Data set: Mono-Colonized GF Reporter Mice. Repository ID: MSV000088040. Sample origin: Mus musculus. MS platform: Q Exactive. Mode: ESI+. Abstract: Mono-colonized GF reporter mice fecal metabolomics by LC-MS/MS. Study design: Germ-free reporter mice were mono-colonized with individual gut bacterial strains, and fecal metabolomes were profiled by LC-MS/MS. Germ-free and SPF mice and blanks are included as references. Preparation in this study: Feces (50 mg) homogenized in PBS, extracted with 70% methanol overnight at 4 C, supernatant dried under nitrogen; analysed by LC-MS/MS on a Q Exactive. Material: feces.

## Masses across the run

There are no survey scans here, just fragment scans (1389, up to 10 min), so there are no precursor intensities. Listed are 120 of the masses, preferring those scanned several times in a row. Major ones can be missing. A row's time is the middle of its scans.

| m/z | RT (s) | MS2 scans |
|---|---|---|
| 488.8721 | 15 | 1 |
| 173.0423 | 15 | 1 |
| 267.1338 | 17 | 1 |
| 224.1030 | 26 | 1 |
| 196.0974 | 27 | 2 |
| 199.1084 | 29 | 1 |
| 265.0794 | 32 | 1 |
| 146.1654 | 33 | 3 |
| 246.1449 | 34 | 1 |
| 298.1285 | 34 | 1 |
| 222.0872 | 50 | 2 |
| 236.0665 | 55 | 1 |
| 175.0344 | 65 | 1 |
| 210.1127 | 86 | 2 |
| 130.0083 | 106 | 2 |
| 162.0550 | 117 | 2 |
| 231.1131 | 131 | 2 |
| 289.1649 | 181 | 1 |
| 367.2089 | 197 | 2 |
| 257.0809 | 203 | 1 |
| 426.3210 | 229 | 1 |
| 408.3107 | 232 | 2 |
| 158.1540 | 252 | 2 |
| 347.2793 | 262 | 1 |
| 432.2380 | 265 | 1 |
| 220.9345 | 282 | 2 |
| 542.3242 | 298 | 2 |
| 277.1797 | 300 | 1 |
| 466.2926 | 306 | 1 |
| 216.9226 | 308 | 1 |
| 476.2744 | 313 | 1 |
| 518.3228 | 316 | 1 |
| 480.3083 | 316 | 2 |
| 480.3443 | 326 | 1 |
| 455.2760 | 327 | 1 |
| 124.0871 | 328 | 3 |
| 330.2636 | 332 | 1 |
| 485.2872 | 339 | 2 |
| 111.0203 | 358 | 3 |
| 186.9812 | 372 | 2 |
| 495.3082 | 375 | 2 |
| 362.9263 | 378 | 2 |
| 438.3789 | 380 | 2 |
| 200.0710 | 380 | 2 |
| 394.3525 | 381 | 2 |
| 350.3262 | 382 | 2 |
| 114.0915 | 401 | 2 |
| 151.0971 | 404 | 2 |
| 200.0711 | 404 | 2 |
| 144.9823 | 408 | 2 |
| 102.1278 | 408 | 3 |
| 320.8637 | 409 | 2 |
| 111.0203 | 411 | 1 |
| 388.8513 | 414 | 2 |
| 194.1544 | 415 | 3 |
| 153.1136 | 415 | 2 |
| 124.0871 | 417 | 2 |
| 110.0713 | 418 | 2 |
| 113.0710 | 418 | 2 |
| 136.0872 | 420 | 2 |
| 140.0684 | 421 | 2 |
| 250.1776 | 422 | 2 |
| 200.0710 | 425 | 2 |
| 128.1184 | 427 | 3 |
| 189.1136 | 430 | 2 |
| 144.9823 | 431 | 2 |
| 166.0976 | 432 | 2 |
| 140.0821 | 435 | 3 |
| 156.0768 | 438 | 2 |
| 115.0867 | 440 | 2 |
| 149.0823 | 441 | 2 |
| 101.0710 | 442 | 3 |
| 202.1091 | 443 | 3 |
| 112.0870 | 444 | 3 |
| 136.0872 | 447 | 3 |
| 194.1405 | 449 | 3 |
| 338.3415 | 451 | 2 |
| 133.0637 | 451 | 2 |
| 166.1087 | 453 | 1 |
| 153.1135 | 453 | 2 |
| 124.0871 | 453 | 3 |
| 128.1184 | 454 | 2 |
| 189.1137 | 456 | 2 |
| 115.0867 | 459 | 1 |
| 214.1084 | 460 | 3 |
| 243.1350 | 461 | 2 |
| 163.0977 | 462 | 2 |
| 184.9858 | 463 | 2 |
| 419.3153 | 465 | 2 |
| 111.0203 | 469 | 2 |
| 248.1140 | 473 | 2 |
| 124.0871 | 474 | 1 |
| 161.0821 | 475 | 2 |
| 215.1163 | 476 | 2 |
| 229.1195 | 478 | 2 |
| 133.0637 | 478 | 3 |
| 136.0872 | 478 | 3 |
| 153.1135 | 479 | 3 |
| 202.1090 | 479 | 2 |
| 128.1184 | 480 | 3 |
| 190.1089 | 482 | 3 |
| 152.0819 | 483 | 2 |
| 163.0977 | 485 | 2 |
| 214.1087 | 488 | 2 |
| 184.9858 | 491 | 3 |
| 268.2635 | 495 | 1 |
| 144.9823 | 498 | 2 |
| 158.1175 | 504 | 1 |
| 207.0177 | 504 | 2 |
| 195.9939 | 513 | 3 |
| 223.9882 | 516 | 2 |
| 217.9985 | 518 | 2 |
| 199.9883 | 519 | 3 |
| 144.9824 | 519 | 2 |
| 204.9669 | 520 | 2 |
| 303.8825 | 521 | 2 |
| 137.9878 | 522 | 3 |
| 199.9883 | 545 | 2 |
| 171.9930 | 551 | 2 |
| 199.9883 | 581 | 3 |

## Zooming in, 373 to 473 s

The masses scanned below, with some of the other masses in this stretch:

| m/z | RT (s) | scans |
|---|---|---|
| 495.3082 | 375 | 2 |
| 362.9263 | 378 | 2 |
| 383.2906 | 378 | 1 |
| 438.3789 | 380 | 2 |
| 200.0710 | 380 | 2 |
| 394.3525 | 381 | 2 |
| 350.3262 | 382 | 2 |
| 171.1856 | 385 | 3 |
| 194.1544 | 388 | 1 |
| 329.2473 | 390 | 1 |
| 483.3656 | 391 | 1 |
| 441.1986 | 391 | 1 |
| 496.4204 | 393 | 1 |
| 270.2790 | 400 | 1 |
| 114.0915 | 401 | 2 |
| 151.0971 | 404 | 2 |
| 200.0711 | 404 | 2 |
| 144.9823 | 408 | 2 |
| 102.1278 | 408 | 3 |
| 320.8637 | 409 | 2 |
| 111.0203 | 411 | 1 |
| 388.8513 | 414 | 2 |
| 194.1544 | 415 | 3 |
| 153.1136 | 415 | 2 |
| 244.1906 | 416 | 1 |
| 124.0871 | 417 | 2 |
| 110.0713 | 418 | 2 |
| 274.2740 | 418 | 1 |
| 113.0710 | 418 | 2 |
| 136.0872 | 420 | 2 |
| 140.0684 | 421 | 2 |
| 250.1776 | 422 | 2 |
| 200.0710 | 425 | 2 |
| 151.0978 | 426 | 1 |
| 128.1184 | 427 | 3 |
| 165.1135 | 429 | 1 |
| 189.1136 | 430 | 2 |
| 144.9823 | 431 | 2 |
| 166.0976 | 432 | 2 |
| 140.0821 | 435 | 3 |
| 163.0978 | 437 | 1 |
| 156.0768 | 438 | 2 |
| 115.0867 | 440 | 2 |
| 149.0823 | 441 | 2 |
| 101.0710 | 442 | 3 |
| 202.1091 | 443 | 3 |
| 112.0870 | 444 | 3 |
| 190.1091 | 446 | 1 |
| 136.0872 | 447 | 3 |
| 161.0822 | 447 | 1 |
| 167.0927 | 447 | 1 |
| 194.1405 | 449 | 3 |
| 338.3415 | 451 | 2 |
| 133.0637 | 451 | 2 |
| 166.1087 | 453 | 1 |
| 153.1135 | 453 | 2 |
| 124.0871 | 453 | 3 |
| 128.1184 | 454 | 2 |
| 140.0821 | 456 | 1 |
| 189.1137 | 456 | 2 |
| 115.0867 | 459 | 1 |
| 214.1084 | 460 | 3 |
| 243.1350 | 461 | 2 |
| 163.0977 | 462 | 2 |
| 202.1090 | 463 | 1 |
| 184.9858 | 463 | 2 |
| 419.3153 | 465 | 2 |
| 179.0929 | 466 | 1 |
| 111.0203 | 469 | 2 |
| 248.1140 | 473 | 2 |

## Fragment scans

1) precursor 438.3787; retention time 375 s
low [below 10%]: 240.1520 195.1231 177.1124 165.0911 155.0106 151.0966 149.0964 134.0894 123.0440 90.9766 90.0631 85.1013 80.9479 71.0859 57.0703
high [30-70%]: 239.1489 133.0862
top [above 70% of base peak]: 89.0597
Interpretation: Ion C23H52NO6+, likely [M+NH4]+ of C23H48O6; structure open. Likely class: Organooxygen compounds.
Structure candidates for C23H48O6 [M+NH4]+, most likely first: 0.13 2-[2-[2-[2-(2-tridecoxyethoxy)ethoxy]ethoxy]ethoxy]ethanol, CCCCCCCCCCCCCOCCOCCOCCOCCOCCO | 0.08 CCCCCCCCCCCC(C)OCCOCCOCCOCCOCCO (in silico) | 0.03 CCCCCCCC(CCCCC)OCCOCCOCCOCCOCCO | 0.76 not listed

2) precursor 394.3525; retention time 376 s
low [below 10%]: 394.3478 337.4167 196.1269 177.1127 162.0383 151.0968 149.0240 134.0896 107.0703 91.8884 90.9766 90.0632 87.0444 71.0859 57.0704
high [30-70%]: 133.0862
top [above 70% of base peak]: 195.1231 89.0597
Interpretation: Ion C21H48NO5+, likely [M+NH4]+ of C21H44O5; structure open.
Structure candidates for C21H44O5 [M+NH4]+, most likely first: 0.13 2-[2-[2-(2-tridecoxyethoxy)ethoxy]ethoxy]ethanol, CCCCCCCCCCCCCOCCOCCOCCOCCO | 0.06 2-[2-[2-(2-tridecan-7-yloxyethoxy)ethoxy]ethoxy]ethanol, CCCCCCC(CCCCCC)OCCOCCOCCOCCO | 0.04 CCCCCCCCCCCC(C)OCCOCCOCCOCCO (in silico) | 0.77 not listed

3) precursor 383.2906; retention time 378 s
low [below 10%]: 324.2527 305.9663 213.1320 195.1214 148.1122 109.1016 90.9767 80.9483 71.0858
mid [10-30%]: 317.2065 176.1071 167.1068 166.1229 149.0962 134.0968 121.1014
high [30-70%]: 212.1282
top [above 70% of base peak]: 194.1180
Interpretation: Ion C21H39N2O4+, likely [M+NH4]+ of C21H35NO4; structure open.

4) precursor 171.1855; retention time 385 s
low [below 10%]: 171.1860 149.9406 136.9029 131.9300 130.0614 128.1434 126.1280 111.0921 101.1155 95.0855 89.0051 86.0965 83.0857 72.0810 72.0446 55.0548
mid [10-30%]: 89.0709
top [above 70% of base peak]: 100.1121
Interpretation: Ion C10H23N2+, likely [M+H]+ of C10H22N2; structure open.

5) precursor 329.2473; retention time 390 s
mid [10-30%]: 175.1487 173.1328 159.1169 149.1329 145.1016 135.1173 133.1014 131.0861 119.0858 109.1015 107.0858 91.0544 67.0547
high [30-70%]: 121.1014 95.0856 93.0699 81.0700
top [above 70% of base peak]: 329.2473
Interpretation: The ion is C22H33O2+. Likely class: Fatty Acyls.

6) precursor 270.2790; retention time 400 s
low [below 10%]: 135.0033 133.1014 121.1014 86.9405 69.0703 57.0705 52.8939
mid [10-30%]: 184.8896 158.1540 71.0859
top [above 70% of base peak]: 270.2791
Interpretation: Ion C17H36NO+, likely [M+H]+ of C17H35NO; structure open.
Structure candidates for C17H35NO [M+H]+, most likely first: 0.14 N-octylnonanamide, CCCCCCCCNC(=O)CCCCCCCC | 0.12 N,N-bis(2-ethylhexyl)formamide, CCCCC(CC)CN(C=O)CC(CC)CCCC | 0.04 N,N-dioctylformamide, CCCCCCCCN(C=O)CCCCCCCC | 0.04 7-methyl-N-octyloctanamide, CCCCCCCCNC(=O)CCCCCC(C)C | 0.66 not listed

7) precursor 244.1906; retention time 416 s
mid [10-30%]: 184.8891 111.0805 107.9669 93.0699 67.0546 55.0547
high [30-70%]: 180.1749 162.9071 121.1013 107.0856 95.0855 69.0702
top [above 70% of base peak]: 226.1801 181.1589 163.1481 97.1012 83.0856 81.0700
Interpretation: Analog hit: Brassylic acid | O=C(O)CCCCCCCCCCCC(=O)O | [M+H]+ | delta -0.9840 | +HN -O. That gives C13H25NO3 ([M+H]+). Treat the relationship as a lead only.

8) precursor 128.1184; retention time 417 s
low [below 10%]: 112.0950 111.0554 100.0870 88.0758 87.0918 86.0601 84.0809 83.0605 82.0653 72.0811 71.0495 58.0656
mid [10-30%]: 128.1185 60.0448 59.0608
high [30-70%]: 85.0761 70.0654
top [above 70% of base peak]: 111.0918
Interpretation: The ion is C6H14N3+.
Structure candidates for C6H13N3 [M+H]+, most likely first: 0.10 2-(2-methyl-4,5-dihydroimidazol-1-yl)ethanamine, CC1=NCCN1CCN | 0.90 not listed

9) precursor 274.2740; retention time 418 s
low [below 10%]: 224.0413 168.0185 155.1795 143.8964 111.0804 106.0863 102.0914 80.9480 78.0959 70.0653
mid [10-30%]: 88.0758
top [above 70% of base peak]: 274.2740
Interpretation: The ion is C16H36NO2+.

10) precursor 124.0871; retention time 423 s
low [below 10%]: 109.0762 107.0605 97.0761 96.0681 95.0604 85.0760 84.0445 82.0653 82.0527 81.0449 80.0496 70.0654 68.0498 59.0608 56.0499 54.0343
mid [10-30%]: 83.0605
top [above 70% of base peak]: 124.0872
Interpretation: The ion is C6H10N3+.

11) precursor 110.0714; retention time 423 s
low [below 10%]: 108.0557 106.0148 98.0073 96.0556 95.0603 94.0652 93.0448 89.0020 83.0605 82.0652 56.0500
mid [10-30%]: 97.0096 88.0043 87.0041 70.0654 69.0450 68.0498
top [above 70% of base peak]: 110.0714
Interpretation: The ion is C5H8N3+.

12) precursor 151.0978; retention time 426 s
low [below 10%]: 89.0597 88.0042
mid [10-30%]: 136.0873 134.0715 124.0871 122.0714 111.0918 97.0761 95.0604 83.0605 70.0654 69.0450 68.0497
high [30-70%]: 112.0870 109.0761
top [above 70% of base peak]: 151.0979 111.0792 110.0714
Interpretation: The ion is C7H11N4+.

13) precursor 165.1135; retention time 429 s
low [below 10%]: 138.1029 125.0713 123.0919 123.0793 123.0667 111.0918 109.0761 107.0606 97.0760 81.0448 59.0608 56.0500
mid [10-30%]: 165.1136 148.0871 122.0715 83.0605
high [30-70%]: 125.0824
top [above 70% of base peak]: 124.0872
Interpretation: The ion is C8H13N4+.

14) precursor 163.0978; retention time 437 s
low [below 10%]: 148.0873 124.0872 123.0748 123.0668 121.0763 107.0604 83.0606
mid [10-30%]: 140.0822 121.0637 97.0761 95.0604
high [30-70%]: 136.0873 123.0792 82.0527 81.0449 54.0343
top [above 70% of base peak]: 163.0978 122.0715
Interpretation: The ion is C8H11N4+.

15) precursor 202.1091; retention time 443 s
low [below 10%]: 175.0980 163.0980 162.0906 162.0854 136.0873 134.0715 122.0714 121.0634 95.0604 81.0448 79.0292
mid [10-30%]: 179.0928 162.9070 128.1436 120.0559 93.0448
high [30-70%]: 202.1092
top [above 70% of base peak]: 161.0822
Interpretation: The ion is C10H12N5+.

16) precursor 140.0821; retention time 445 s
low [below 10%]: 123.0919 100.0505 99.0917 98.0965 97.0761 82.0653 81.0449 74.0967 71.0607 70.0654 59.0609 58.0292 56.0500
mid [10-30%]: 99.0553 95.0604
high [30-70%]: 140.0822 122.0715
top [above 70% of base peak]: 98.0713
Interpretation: Ion C6H10N3O+, likely [M+H]+ of C6H9N3O; structure open.

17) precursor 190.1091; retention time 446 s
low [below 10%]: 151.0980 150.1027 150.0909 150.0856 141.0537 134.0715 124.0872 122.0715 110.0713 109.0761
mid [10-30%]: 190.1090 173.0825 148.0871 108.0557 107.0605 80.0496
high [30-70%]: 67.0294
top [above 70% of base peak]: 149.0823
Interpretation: The ion is C9H12N5+.

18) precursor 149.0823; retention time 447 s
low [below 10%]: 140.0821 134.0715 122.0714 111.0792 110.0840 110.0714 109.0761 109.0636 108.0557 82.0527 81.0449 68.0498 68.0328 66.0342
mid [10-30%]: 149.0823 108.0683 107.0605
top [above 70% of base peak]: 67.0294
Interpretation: The ion is C7H9N4+.

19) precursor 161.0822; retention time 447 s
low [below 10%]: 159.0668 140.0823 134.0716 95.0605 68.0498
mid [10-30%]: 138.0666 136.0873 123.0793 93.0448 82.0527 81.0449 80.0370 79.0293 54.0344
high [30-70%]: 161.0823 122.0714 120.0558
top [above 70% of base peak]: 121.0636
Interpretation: The ion is C8H9N4+.

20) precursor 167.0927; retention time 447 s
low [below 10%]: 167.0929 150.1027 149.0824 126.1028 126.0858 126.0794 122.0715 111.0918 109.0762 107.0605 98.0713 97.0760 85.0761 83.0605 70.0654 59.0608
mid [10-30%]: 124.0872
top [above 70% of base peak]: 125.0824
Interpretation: The ion is C7H11N4O+.

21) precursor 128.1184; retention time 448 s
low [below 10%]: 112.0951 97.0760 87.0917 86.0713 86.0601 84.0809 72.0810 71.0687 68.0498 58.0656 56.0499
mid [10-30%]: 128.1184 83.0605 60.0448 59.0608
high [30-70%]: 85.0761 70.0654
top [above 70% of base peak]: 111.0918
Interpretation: The ion is C6H14N3+.
Structure candidates for C6H13N3 [M+H]+, most likely first: 0.10 2-(2-methyl-4,5-dihydroimidazol-1-yl)ethanamine, CC1=NCCN1CCN | 0.90 not listed

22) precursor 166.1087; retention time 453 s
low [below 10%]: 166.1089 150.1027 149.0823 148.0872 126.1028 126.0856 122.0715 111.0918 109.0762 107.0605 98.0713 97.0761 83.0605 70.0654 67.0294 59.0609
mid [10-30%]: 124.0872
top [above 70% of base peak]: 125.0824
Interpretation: The ion is C7H12N5+.

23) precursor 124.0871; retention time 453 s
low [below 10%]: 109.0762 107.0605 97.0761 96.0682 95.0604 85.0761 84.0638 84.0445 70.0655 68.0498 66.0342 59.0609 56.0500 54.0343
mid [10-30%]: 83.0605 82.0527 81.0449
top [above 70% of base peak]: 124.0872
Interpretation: The ion is C6H10N3+.

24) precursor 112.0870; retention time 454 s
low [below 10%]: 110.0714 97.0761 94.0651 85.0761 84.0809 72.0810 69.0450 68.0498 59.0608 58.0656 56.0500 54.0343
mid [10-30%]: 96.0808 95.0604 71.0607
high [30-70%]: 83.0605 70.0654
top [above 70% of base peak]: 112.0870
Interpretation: The ion is C5H10N3+.

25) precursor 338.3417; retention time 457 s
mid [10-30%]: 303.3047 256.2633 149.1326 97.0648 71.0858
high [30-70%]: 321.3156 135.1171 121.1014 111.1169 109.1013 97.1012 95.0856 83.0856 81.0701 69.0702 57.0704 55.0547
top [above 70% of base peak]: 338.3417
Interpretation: FA 22:1 amide, C22H43NO, [M+H]+ (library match). Class: fatty acid amide.

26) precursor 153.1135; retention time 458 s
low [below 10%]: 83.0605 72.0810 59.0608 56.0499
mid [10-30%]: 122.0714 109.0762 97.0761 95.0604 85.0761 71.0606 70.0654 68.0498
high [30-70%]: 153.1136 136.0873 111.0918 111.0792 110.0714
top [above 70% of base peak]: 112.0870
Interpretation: The ion is C7H13N4+.

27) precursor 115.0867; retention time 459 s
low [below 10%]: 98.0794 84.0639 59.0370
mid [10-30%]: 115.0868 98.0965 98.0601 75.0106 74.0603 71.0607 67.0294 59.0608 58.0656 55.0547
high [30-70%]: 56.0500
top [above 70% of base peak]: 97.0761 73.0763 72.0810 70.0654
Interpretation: Ion C5H11N2O+, likely [M+H]+ of C5H10N2O; structure open.

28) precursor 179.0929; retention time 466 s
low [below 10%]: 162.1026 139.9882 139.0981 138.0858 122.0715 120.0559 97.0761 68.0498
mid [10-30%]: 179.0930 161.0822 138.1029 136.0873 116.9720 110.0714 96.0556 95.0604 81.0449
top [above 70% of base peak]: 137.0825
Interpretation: The ion is C8H11N4O+.

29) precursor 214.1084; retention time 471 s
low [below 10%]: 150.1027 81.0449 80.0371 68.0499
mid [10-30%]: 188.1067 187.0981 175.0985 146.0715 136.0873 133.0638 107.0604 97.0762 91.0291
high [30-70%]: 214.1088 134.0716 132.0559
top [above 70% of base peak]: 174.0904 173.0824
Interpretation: The ion is C11H12N5+.

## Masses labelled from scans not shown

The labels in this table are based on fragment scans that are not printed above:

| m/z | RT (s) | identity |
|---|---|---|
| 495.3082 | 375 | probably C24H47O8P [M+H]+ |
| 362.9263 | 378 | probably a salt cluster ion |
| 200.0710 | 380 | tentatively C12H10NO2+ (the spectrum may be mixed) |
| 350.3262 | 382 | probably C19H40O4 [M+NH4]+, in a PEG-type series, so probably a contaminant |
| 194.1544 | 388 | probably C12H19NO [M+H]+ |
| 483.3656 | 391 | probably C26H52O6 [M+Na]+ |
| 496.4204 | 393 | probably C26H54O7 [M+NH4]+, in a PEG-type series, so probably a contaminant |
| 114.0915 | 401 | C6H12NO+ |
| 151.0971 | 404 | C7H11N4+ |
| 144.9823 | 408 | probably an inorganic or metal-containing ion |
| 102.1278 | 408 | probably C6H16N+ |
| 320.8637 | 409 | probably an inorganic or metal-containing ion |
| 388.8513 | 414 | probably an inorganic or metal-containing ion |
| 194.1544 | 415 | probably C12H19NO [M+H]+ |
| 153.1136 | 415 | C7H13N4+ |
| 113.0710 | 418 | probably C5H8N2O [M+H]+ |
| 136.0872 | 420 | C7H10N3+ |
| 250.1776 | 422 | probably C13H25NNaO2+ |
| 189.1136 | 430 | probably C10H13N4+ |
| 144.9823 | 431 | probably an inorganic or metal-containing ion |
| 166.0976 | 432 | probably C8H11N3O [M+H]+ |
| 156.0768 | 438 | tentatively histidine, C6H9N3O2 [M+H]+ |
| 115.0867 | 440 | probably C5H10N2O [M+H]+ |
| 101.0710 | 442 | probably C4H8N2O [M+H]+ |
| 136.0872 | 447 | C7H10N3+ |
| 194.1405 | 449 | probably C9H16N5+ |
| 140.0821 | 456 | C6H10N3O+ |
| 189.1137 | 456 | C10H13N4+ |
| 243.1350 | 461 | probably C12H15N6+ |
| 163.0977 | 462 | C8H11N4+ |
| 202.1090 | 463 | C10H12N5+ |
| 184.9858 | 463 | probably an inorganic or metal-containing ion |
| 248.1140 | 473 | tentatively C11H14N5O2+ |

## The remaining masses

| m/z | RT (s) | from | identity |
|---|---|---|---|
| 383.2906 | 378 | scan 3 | probably C21H35NO4 [M+NH4]+ |
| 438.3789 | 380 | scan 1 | probably C23H48O6 [M+NH4]+, in a PEG-type series, so probably a contaminant |
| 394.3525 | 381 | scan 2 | probably C21H44O5 [M+NH4]+, in a PEG-type series, so probably a contaminant |
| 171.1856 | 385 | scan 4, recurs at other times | probably C10H22N2 [M+H]+ (perhaps background, or a peak's tail) |
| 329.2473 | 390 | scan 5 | C22H33O2+ |
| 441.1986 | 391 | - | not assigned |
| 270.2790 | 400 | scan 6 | probably C17H35NO [M+H]+ |
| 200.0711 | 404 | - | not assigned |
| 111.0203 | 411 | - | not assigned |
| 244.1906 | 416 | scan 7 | probably C13H25NO3 [M+H]+ |
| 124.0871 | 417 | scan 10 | C6H10N3+ |
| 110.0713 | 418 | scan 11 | C5H8N3+ |
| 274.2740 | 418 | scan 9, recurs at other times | C16H36NO2+ (perhaps background, or a peak's tail) |
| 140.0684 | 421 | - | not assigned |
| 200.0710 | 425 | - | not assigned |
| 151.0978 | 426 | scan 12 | C7H11N4+ |
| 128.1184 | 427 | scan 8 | C6H14N3+ |
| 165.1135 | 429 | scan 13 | C8H13N4+ |
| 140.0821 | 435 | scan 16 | probably C6H9N3O [M+H]+ |
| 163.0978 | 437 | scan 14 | C8H11N4+ |
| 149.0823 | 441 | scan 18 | C7H9N4+ |
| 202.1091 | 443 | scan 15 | C10H12N5+ |
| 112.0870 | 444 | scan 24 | C5H10N3+ |
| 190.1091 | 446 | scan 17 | C9H12N5+ |
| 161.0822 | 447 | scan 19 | C8H9N4+ |
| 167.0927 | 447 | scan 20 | C7H11N4O+ |
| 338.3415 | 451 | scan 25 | putatively FA 22:1 amide, C22H43NO [M+H]+, usually a lab contaminant |
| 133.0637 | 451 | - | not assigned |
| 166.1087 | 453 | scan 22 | C7H12N5+ |
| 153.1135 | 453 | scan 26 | C7H13N4+ |
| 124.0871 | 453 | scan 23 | C6H10N3+ |
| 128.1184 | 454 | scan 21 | C6H14N3+ |
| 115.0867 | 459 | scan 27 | probably C5H10N2O [M+H]+ |
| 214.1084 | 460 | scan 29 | C11H12N5+ |
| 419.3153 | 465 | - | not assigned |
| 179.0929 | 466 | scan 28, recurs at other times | C8H11N4O+ (perhaps background, or a peak's tail) |
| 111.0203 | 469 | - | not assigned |